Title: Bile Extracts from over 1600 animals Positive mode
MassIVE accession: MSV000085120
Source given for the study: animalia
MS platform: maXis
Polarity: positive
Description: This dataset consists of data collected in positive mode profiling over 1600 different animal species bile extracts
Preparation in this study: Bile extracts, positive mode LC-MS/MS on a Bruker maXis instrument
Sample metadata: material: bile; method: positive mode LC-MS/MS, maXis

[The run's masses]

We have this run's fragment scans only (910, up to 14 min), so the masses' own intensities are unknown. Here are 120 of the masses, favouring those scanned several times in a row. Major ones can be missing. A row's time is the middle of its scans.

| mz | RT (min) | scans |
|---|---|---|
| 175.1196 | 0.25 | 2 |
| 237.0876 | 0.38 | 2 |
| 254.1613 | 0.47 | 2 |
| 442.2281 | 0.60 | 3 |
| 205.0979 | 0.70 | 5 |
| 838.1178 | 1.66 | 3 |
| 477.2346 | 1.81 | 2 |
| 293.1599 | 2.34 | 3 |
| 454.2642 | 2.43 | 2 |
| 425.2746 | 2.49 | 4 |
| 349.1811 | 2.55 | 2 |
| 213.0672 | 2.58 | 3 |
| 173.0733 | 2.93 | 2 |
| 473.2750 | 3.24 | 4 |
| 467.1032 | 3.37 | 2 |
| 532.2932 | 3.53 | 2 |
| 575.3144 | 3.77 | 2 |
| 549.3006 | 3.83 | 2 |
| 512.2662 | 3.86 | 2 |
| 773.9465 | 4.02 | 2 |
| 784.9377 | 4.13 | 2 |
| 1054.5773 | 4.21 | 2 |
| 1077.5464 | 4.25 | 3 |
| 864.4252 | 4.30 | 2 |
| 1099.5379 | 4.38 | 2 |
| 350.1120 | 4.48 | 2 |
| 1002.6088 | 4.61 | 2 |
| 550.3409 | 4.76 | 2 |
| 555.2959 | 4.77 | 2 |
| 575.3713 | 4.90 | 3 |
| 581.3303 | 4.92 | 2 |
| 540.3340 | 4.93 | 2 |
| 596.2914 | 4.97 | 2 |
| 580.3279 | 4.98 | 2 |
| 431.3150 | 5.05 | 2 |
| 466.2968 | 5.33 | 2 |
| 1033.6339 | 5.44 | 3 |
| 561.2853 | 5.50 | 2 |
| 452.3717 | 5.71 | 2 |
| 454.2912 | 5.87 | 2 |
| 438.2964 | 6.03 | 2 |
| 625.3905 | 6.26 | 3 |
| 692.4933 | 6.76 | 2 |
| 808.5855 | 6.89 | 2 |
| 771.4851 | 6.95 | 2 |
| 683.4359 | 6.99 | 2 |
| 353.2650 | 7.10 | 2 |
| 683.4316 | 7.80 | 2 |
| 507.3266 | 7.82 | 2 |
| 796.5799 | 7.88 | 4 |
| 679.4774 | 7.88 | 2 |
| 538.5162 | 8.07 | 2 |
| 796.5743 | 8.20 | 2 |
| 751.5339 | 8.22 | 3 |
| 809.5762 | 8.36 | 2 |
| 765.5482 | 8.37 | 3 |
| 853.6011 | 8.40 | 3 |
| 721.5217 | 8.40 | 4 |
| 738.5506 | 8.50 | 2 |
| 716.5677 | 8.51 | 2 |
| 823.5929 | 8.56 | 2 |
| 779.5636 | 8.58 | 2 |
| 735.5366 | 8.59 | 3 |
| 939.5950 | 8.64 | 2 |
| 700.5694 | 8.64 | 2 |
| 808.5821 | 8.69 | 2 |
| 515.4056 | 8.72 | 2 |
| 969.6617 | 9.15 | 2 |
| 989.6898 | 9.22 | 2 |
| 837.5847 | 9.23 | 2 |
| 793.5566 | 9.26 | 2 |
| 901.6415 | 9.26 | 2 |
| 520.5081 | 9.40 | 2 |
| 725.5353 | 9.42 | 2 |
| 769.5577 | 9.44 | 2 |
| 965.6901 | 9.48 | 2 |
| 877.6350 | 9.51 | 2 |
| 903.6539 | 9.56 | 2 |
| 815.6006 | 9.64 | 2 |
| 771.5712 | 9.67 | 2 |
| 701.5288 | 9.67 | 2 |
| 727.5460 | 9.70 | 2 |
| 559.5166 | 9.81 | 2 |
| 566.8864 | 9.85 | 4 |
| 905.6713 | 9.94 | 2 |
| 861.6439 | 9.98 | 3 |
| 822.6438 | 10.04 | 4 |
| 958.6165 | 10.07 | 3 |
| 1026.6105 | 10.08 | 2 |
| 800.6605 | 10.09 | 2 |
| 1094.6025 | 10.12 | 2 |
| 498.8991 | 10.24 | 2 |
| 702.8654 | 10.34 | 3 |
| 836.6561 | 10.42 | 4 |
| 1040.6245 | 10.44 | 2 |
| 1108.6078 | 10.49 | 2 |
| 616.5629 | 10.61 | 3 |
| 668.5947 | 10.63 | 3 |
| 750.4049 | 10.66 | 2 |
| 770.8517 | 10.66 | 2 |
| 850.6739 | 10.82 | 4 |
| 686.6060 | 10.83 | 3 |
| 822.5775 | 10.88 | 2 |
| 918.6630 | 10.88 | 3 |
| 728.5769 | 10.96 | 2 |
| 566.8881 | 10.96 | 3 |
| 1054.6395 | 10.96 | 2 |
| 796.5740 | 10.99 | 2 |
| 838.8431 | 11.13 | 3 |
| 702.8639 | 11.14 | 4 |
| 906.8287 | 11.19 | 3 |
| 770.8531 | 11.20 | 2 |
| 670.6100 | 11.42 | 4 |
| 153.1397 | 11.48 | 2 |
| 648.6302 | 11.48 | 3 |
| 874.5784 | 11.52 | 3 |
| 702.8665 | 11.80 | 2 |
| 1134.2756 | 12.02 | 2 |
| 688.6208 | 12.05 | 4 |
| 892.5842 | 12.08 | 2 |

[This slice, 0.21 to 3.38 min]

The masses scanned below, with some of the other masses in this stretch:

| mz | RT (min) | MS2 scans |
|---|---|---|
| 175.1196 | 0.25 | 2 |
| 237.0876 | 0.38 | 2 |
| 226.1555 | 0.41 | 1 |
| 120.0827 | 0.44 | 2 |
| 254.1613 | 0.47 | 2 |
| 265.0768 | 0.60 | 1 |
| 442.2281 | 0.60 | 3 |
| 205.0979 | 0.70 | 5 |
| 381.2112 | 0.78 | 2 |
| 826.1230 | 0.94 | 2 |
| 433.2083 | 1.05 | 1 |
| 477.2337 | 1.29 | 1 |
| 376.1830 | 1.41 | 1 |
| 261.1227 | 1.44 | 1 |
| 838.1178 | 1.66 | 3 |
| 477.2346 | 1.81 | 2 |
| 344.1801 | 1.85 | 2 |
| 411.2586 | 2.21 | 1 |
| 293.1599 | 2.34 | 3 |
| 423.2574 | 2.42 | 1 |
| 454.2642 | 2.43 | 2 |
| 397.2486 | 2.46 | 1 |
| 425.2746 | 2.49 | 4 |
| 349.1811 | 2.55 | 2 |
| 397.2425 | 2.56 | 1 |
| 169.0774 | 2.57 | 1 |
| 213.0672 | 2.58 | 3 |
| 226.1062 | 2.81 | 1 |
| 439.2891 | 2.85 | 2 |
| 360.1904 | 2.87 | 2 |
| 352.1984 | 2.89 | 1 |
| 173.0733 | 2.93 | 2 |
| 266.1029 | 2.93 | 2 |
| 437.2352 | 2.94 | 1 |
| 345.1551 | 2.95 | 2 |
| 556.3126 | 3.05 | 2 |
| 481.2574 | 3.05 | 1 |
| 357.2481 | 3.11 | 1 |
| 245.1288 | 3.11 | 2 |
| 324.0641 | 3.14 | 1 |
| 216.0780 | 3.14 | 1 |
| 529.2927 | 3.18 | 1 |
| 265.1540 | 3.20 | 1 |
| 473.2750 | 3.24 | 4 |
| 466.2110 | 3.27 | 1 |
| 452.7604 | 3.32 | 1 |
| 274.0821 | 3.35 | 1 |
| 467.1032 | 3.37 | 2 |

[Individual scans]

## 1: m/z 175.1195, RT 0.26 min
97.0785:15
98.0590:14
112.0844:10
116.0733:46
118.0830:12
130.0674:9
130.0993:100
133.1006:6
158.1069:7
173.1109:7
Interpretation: Ion formula C6H15N4O2+; adduct and structure open. A better scan would help confirm this. Some main peaks are unassigned, so the spectrum may be mixed.

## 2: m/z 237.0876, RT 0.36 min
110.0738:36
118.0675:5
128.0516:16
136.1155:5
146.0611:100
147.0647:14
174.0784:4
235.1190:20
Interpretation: C11H13N2O4+; most likely C11H12N2O4 as [M+H]+. No structure assigned. A better scan would help confirm this.
Annotated peaks: 146.0611 C9H8NO+
Chance of each structure for C11H12N2O4 [M+H]+: 3-(3-hydroxy-2-oxo-2,3-dihydro-1H-indol-3-yl)-alanine, NC(CC1(O)C(=O)Nc2ccccc21)C(=O)O: 23%; O=C(O)C1CC2c3ccccc3N(O)C2(O)N1: 8%; 2-amino-3-(3,4-dihydroxyindol-3-yl)propanoic acid, NC(CC1(O)C=Nc2cccc(O)c21)C(=O)O: 3%; not listed: 66%

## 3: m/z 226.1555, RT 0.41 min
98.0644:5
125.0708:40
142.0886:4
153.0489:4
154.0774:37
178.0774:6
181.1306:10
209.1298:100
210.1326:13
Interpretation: C11H20N3O2+; most likely C11H19N3O2 as [M+H]+. No structure assigned. A better scan would help confirm this.
Annotated peaks: 125.0708 C6H9N2O+; 209.1298 C11H17N2O2+

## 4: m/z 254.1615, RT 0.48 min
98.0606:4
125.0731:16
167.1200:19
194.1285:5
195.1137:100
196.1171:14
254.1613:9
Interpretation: [M+H]+ of C11H19N5O2; a weak lead is Verpacamide A, NC(N)=NCCCC1NC(=O)C2CCCN2C1=O or something close to it. Likely class: Carboxylic acids and derivatives.
Annotated peaks: 98.0606 C5H8NO+; 194.1285 C10H16N3O+; 195.1137 C10H15N2O2+; 254.1613 C11H20N5O2+ precursor

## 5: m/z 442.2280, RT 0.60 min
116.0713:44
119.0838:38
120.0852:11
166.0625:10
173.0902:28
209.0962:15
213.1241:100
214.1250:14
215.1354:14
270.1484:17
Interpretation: Low-mass fragments fit 116.0713 C5H10NO2+.

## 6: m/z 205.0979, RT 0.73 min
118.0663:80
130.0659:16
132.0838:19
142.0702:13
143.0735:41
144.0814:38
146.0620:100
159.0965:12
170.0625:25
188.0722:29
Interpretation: Ion formula probably C11H13N2O2+. A better scan would help confirm this.
Annotated peaks: 118.0663 C8H8N+; 130.0659 C9H8N+; 143.0735 C10H9N+•; 144.0814 C10H10N+; 188.0722 C11H10NO2+

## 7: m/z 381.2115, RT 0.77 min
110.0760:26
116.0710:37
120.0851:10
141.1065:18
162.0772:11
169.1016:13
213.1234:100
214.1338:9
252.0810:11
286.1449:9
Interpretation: Ion formula probably C18H29N4O5+.
Annotated peaks: 116.0710 C5H10NO2+; 162.0772 C6H12NO4+; 169.1016 C13H13+; 213.1234 C10H17N2O3+; 214.1338 C13H16N3+; 286.1449 C17H20NO3+
Chance of each structure for C18H28N4O5 [M+H]+: CC(N)C(=O)N1CCCC1C(=O)N1CCCC1C(=O)N1CCCC1C(=O)O (in silico): 9%; CC(NC(=O)C1CCCN1)C(=O)N1CCCC1C(=O)N1CCCC1C(=O)O (in silico): 3%; not listed: 88%

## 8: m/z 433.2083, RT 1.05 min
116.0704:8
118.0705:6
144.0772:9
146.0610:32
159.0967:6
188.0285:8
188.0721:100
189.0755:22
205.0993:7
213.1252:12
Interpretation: C21H29N4O6+; most likely C21H28N4O6 as [M+H]+. No structure assigned.
Annotated peaks: 116.0704 C5H10NO2+; 144.0772 C5H10N3O2+; 146.0610 C9H8NO+; 188.0721 C11H10NO2+; 205.0993 C11H13N2O2+; 213.1252 C10H17N2O3+

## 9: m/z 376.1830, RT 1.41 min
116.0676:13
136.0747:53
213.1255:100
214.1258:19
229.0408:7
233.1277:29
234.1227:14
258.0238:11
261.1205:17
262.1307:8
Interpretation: [M+H]+ of C19H25N3O5; a weak lead is Tyr-Pro-Pro, NC(Cc1ccc(O)cc1)C(=O)N1CCCC1C(=O)N1CCCC1C(=O)O or something close to it. Likely class: Polypeptides.
Annotated peaks: 213.1255 C10H17N2O3+; 233.1277 C13H17N2O2+

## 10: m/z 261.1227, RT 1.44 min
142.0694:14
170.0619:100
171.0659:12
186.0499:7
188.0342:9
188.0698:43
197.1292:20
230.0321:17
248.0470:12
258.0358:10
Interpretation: Ion formula probably C14H17N2O3+.

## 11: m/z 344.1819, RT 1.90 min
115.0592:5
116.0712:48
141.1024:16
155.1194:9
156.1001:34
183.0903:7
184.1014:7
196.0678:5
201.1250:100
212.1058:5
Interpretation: C15H26N3O6+; most likely C15H25N3O6 as [M+H]+. No structure assigned. Likely class: Carboxylic acids and derivatives.
Annotated peaks: 116.0712 C5H10NO2+; 141.1024 C7H13N2O+; 155.1194 C8H15N2O+; 201.1250 C9H17N2O3+
Chance of each structure for C15H25N3O6 [M+H]+: Asp-Ile-Pro, CCC(C)C(NC(=O)C(N)CC(=O)O)C(=O)N1CCCC1C(=O)O: 28%; Asp-Leu-Pro, CC(C)CC(NC(=O)C(N)CC(=O)O)C(=O)N1CCCC1C(=O)O: 5%; not listed: 67%

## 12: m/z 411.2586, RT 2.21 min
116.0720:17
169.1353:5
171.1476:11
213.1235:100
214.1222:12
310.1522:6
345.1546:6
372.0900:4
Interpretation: [M+H]+ of C20H34N4O5; probably CC(C)C(N)C(=O)NC(C(=O)N1CCCC1C(=O)N1CCCC1C(=O)O)C(C)C or a near isomer. Likely class: Polypeptides.
Annotated peaks: 116.0720 C5H10NO2+; 169.1353 C9H17N2O+; 213.1235 C10H17N2O3+

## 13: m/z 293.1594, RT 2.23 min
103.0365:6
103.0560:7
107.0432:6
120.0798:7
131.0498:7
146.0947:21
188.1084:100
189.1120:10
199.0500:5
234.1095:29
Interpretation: C14H21N4O3+; most likely C14H20N4O3 as [M+H]+. No structure assigned. Likely class: Carboxylic acids and derivatives.
Annotated peaks: 131.0498 C9H7O+; 188.1084 C12H14NO+
Chance of each structure for C14H20N4O3 [M+H]+: N=C(N)NCCCC(=O)NC(Cc1ccccc1)C(=O)O (in silico): 16%; not listed: 84%

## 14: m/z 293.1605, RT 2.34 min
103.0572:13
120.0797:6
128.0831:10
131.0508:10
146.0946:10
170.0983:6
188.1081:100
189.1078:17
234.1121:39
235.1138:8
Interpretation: C14H21N4O3+; most likely C14H20N4O3 as [M+H]+. No structure assigned. Likely class: Carboxylic acids and derivatives.
Annotated peaks: 128.0831 C5H10N3O+; 131.0508 C9H7O+; 170.0983 C12H12N+; 188.1081 C12H14NO+
Chance of each structure for C14H20N4O3 [M+H]+: N=C(N)NCCCC(=O)NC(Cc1ccccc1)C(=O)O (in silico): 16%; not listed: 84%

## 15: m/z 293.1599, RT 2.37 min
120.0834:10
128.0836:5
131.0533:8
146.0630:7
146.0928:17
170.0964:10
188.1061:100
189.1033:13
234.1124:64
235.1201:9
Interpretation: C14H21N4O3+; most likely C14H20N4O3 as [M+H]+. No structure assigned. Likely class: Carboxylic acids and derivatives.
Annotated peaks: 146.0928 C5H12N3O2+; 170.0964 C12H12N+; 188.1061 C10H12N4+•; 189.1033 C11H13N2O+; 234.1124 C13H16NO3+; 235.1201 C11H15N4O2+
Chance of each structure for C14H20N4O3 [M+H]+: N=C(N)NCCCC(=O)NC(Cc1ccccc1)C(=O)O (in silico): 16%; not listed: 84%

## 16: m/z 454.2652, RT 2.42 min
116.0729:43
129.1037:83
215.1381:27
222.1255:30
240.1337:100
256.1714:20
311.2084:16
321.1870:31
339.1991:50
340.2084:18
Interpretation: C21H36N5O6+; most likely C21H35N5O6 as [M+H]+. No structure assigned.
Annotated peaks: 129.1037 C6H13N2O+; 222.1255 C11H16N3O2+; 240.1337 C11H18N3O3+; 256.1714 C17H22NO+; 311.2084 C15H27N4O3+; 321.1870 C20H23N3O+•
Chance of each structure for C21H35N5O6 [M+H]+: CC(C)C(NC(=O)C(CCCCN)NC(=O)C1CCC(=O)N1)C(=O)N1CCCC1C(=O)O (in silico): 21%; not listed: 79%

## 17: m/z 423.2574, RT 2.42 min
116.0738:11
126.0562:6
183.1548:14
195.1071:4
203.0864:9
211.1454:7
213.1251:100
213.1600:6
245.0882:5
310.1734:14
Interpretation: Ion formula probably C21H35N4O5+.
Annotated peaks: 126.0562 C6H8NO2+; 203.0864 C16H11+; 211.1454 C11H19N2O2+; 213.1251 C10H17N2O3+; 213.1600 C11H21N2O2+; 245.0882 C8H13N4O5+
Chance of each structure for C21H34N4O5 [M+H]+: CCC(C)C(NC(=O)C1CCCN1)C(=O)N1CCCC1C(=O)N1CCCC1C(=O)O (in silico): 5%; CCC(C)C(N)C(=O)N1CCCC1C(=O)N1CCCC1C(=O)N1CCCC1C(=O)O (in silico): 3%; CC(C)CC(N)C(=O)N1CCCC1C(=O)N1CCCC1C(=O)N1CCCC1C(=O)O (in silico): 3%; not listed: 89%

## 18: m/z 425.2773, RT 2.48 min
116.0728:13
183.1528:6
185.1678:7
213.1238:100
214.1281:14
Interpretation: C21H37N4O5+; most likely C21H36N4O5 as [M+H]+. No structure assigned. Likely class: Polypeptides. A better scan would help confirm this.
Annotated peaks: 213.1238 C10H17N2O3+
Chance of each structure for C21H36N4O5 [M+H]+: CC(C)CC(N)C(=O)NC(C(=O)N1CCCC1C(=O)N1CCCC1C(=O)O)C(C)C: 21%; CCC(C)C(N)C(=O)NC(C(=O)N1CCCC1C(=O)N1CCCC1C(=O)O)C(C)C (in silico): 4%; not listed: 75%

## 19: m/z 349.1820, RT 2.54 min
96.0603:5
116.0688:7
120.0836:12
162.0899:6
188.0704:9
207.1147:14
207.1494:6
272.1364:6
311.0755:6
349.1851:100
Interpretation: Ion formula probably C14H30NaO8+. Another ion of the same compound would help confirm this.

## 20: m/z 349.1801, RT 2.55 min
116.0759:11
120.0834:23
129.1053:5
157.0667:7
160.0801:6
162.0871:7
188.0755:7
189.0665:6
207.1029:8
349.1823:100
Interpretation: Ion formula probably C14H30NaO8+. Another ion of the same compound would help confirm this.

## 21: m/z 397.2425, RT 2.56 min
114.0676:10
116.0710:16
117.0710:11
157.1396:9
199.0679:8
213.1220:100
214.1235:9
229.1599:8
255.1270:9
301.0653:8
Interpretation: Low-mass fragments fit 117.0710 C9H9+, 116.0710 C5H10NO2+.

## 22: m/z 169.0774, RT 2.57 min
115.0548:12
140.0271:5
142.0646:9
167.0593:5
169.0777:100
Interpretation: C11H9N2+; most likely C11H8N2 as [M+H]+. No structure assigned.
Annotated peaks: 115.0548 C9H7+; 142.0646 C10H8N+; 169.0777 C11H9N2+ precursor
Chance of each structure for C11H8N2 [M+H]+: Norharman, c1ccc2c(c1)[nH]c1cnccc12: 14%; Carboline, c1ccc2c(c1)[nH]c1ncccc12: 10%; 5-Carboline, c1ccc2c(c1)[nH]c1ccncc12: 3%; not listed: 73%

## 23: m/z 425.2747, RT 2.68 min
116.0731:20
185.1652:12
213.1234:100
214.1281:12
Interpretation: C21H37N4O5+; most likely C21H36N4O5 as [M+H]+. No structure assigned. Likely class: Polypeptides.
Annotated peaks: 185.1652 C10H21N2O+; 213.1234 C10H17N2O3+
Chance of each structure for C21H36N4O5 [M+H]+: CC(C)CC(N)C(=O)NC(C(=O)N1CCCC1C(=O)N1CCCC1C(=O)O)C(C)C: 23%; CCC(C)C(N)C(=O)NC(C(=O)N1CCCC1C(=O)N1CCCC1C(=O)O)C(C)C (in silico): 4%; not listed: 73%

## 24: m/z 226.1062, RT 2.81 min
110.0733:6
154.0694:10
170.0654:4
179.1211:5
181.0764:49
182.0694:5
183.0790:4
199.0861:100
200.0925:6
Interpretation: Ion formula probably C11H16NO4+. Another ion of the same compound would help confirm this.
Annotated peaks: 199.0861 C9H13NO4+•

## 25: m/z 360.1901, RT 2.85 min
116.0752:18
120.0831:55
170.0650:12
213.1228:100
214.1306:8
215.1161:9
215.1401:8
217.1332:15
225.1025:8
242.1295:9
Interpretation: C19H26N3O4+; most likely C19H25N3O4 as [M+H]+. No structure assigned.
Annotated peaks: 213.1228 C10H17N2O3+; 215.1401 C10H19N2O3+; 217.1332 C13H17N2O+; 225.1025 C14H13N2O+; 242.1295 C14H16N3O+
Chance of each structure for C19H25N3O4 [M+H]+: Phe-Pro-Pro, NC(Cc1ccccc1)C(=O)N1CCCC1C(=O)N1CCCC1C(=O)O: 40%; Pro-Phe-Pro, O=C(NC(Cc1ccccc1)C(=O)N1CCCC1C(=O)O)C1CCCN1: 3%; not listed: 57%

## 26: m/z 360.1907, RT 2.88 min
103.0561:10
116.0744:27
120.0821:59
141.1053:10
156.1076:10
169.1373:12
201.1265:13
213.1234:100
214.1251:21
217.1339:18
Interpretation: [M+H]+ of C19H25N3O4; a weak lead is Phe-Pro-Pro, NC(Cc1ccccc1)C(=O)N1CCCC1C(=O)N1CCCC1C(=O)O or something close to it. Likely class: Polypeptides.
Annotated peaks: 120.0821 C8H10N+; 201.1265 C12H15N3+•; 213.1234 C10H17N2O3+; 217.1339 C13H17N2O+

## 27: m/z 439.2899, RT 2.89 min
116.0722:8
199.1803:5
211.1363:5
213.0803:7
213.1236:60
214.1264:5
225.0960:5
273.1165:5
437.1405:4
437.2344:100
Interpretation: Ion formula probably C22H39N4O5+. Some main peaks are unassigned, so the spectrum may be mixed.

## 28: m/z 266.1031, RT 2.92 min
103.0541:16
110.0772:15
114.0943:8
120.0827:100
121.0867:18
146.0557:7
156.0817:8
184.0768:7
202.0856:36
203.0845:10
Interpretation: Ion formula probably C13H16NO5+. A better scan would help confirm this. Some main peaks are unassigned, so the spectrum may be mixed.

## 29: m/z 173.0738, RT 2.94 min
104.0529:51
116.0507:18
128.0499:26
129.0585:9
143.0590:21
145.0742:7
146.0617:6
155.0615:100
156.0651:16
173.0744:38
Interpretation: Low-mass fragments fit 116.0507 C8H6N+.

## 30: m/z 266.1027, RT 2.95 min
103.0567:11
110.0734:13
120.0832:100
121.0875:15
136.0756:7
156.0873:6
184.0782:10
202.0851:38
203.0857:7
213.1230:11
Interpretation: Ion formula probably C13H16NO5+. A better scan would help confirm this. Some main peaks are unassigned, so the spectrum may be mixed.

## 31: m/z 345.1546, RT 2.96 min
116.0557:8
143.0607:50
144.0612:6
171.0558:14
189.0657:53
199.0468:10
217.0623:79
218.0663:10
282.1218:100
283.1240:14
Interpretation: Ion formula probably C16H26NO5S+. The selected precursor is its M+1 isotope peak.

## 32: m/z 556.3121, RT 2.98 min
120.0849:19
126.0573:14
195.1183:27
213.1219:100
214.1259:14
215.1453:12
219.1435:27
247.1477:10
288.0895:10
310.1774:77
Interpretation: C29H42N5O6+; most likely C29H41N5O6 as [M+H]+. No structure assigned. Likely class: Polypeptides. A better scan would help confirm this.
Annotated peaks: 195.1183 C15H15+; 213.1219 C8H15N5O2+•; 215.1453 C15H19O+; 247.1477 C19H19+; 310.1774 C15H24N3O4+
Chance of each structure for C29H41N5O6 [M+H]+: CC(C)C(NC(=O)C(N)Cc1ccccc1)C(=O)N1CCCC1C(=O)N1CCCC1C(=O)N1CCCC1C(=O)O (in silico): 8%; CC(C)C(N)C(=O)NC(Cc1ccccc1)C(=O)N1CCCC1C(=O)N1CCCC1C(=O)N1CCCC1C(=O)O (in silico): 4%; not listed: 88%

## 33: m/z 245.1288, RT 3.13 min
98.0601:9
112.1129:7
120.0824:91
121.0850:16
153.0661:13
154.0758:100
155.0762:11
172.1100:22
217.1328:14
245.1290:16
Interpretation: Ion formula C14H17N2O2+; adduct and structure open. A better scan would help confirm this. Some main peaks are unassigned, so the spectrum may be mixed.

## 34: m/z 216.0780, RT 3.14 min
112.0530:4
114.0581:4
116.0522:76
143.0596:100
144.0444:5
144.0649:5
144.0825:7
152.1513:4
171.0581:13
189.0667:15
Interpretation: Losses from the precursor: CH3NO to 171.0581. Low-mass fragments fit 144.0825 C10H10N+.

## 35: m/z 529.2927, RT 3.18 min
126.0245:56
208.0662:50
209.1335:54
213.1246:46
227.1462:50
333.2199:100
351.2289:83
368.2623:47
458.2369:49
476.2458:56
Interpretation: C26H45N2O7S+; most likely C26H41NO7S as [M+NH4]+. No structure assigned. Likely class: Steroids and steroid derivatives.
Annotated peaks: 126.0245 C5H6N2S+•; 208.0662 C7H14NO4S+; 213.1246 C10H17N2O3+; 227.1462 C13H23OS+; 351.2289 C19H31N2O4+; 458.2369 C26H36NO4S+; 476.2458 C26H38NO5S+
Chance of each structure for C26H41NO7S [M+NH4]+: CC(CCC(=O)NCCS(=O)(=O)O)C1CCC2C3C(=O)CC4CC(=O)CCC4(C)C3CC(O)C12C (in silico): 15%; CC(CCC(=O)NCCS(=O)(=O)O)C1CCC2C3=CC(=O)C4CC(O)CCC4(C)C3CC(O)C21C (in silico): 3%; not listed: 82%

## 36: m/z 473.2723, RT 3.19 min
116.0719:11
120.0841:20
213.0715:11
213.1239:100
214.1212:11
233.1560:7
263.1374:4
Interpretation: C25H37N4O5+; most likely C25H36N4O5 as [M+H]+. No structure assigned. Likely class: Polypeptides. A better scan would help confirm this.
Annotated peaks: 116.0719 C5H10NO2+; 213.0715 C17H9+; 213.1239 C10H17N2O3+; 233.1560 C15H21O2+; 263.1374 C9H19N4O5+
Chance of each structure for C25H36N4O5 [M+H]+: Ile-Phe-Pro-Pro, CCC(C)C(N)C(=O)NC(Cc1ccccc1)C(=O)N1CCCC1C(=O)N1CCCC1C(=O)O: 10%; CCC(C)C(NC(=O)C(N)Cc1ccccc1)C(=O)N1CCCC1C(=O)N1CCCC1C(=O)O (in silico): 10%; CC(C)CC(NC(=O)C(N)Cc1ccccc1)C(=O)N1CCCC1C(=O)N1CCCC1C(=O)O (in silico): 9%; not listed: 71%

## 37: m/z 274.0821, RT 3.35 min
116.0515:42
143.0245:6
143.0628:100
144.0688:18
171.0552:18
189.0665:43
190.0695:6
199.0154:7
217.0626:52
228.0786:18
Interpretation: C13H12N3O4+; most likely C13H11N3O4 as [M+H]+. No structure assigned.

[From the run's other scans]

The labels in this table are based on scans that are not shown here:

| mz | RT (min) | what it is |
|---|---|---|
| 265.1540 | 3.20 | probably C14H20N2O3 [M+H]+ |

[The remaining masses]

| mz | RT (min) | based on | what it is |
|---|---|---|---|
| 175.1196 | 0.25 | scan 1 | probably C6H15N4O2+ (the spectrum may be mixed) |
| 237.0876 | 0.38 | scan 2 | probably C11H12N2O4 [M+H]+ |
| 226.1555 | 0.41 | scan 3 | probably C11H19N3O2 [M+H]+ |
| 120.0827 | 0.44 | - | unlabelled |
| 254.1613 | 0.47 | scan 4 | tentatively Verpacamide A or an isomer, C11H19N5O2 [M+H]+ |
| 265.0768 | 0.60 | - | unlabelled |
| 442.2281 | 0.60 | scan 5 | unlabelled |
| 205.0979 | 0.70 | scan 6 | tentatively C11H13N2O2+ |
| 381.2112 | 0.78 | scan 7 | tentatively C18H29N4O5+ |
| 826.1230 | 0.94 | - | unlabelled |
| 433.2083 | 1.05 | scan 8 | probably C21H28N4O6 [M+H]+ |
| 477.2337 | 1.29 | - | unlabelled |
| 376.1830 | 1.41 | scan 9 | tentatively Tyr-Pro-Pro or an isomer, C19H25N3O5 [M+H]+ |
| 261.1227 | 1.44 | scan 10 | tentatively C14H17N2O3+ |
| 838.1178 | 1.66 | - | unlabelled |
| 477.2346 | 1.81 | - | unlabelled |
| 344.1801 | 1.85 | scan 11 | probably C15H25N3O6 [M+H]+ |
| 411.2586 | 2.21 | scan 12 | likely CC(C)C(N)C(=O)NC(C(=O)N1CCCC1C(=O)N1CCCC1C(=O)O)C(C)C or an isomer, C20H34N4O5 [M+H]+ |
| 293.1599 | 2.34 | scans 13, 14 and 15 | probably C14H20N4O3 [M+H]+ |
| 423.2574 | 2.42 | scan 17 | tentatively C21H35N4O5+ |
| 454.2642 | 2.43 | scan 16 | probably C21H35N5O6 [M+H]+ |
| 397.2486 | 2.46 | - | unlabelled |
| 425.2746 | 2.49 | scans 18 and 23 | probably C21H36N4O5 [M+H]+ |
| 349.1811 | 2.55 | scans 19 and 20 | tentatively C14H30NaO8+ |
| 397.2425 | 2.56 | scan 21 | unlabelled |
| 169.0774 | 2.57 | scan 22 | probably C11H8N2 [M+H]+ |
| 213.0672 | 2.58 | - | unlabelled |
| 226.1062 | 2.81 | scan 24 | tentatively C11H16NO4+ |
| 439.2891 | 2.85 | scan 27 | tentatively C22H39N4O5+ (the spectrum may be mixed) |
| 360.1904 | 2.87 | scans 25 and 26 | tentatively Phe-Pro-Pro or an isomer, C19H25N3O4 [M+H]+ |
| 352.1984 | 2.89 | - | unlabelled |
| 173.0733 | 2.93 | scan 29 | unlabelled |
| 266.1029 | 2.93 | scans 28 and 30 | tentatively C13H16NO5+ (the spectrum may be mixed) |
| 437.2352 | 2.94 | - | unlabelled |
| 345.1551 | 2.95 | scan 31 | perhaps an isotope peak of C16H26NO5S+ |
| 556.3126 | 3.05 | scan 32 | probably C29H41N5O6 [M+H]+ |
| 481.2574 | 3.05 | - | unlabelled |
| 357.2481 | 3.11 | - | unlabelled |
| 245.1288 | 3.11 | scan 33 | probably C14H17N2O2+ (the spectrum may be mixed) |
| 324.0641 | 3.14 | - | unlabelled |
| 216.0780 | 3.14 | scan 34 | unlabelled |
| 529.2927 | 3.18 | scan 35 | probably C26H41NO7S [M+NH4]+ |
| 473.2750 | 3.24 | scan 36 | probably C25H36N4O5 [M+H]+ |
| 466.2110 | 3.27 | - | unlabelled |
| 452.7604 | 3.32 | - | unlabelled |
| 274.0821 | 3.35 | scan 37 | probably C13H11N3O4 [M+H]+ |
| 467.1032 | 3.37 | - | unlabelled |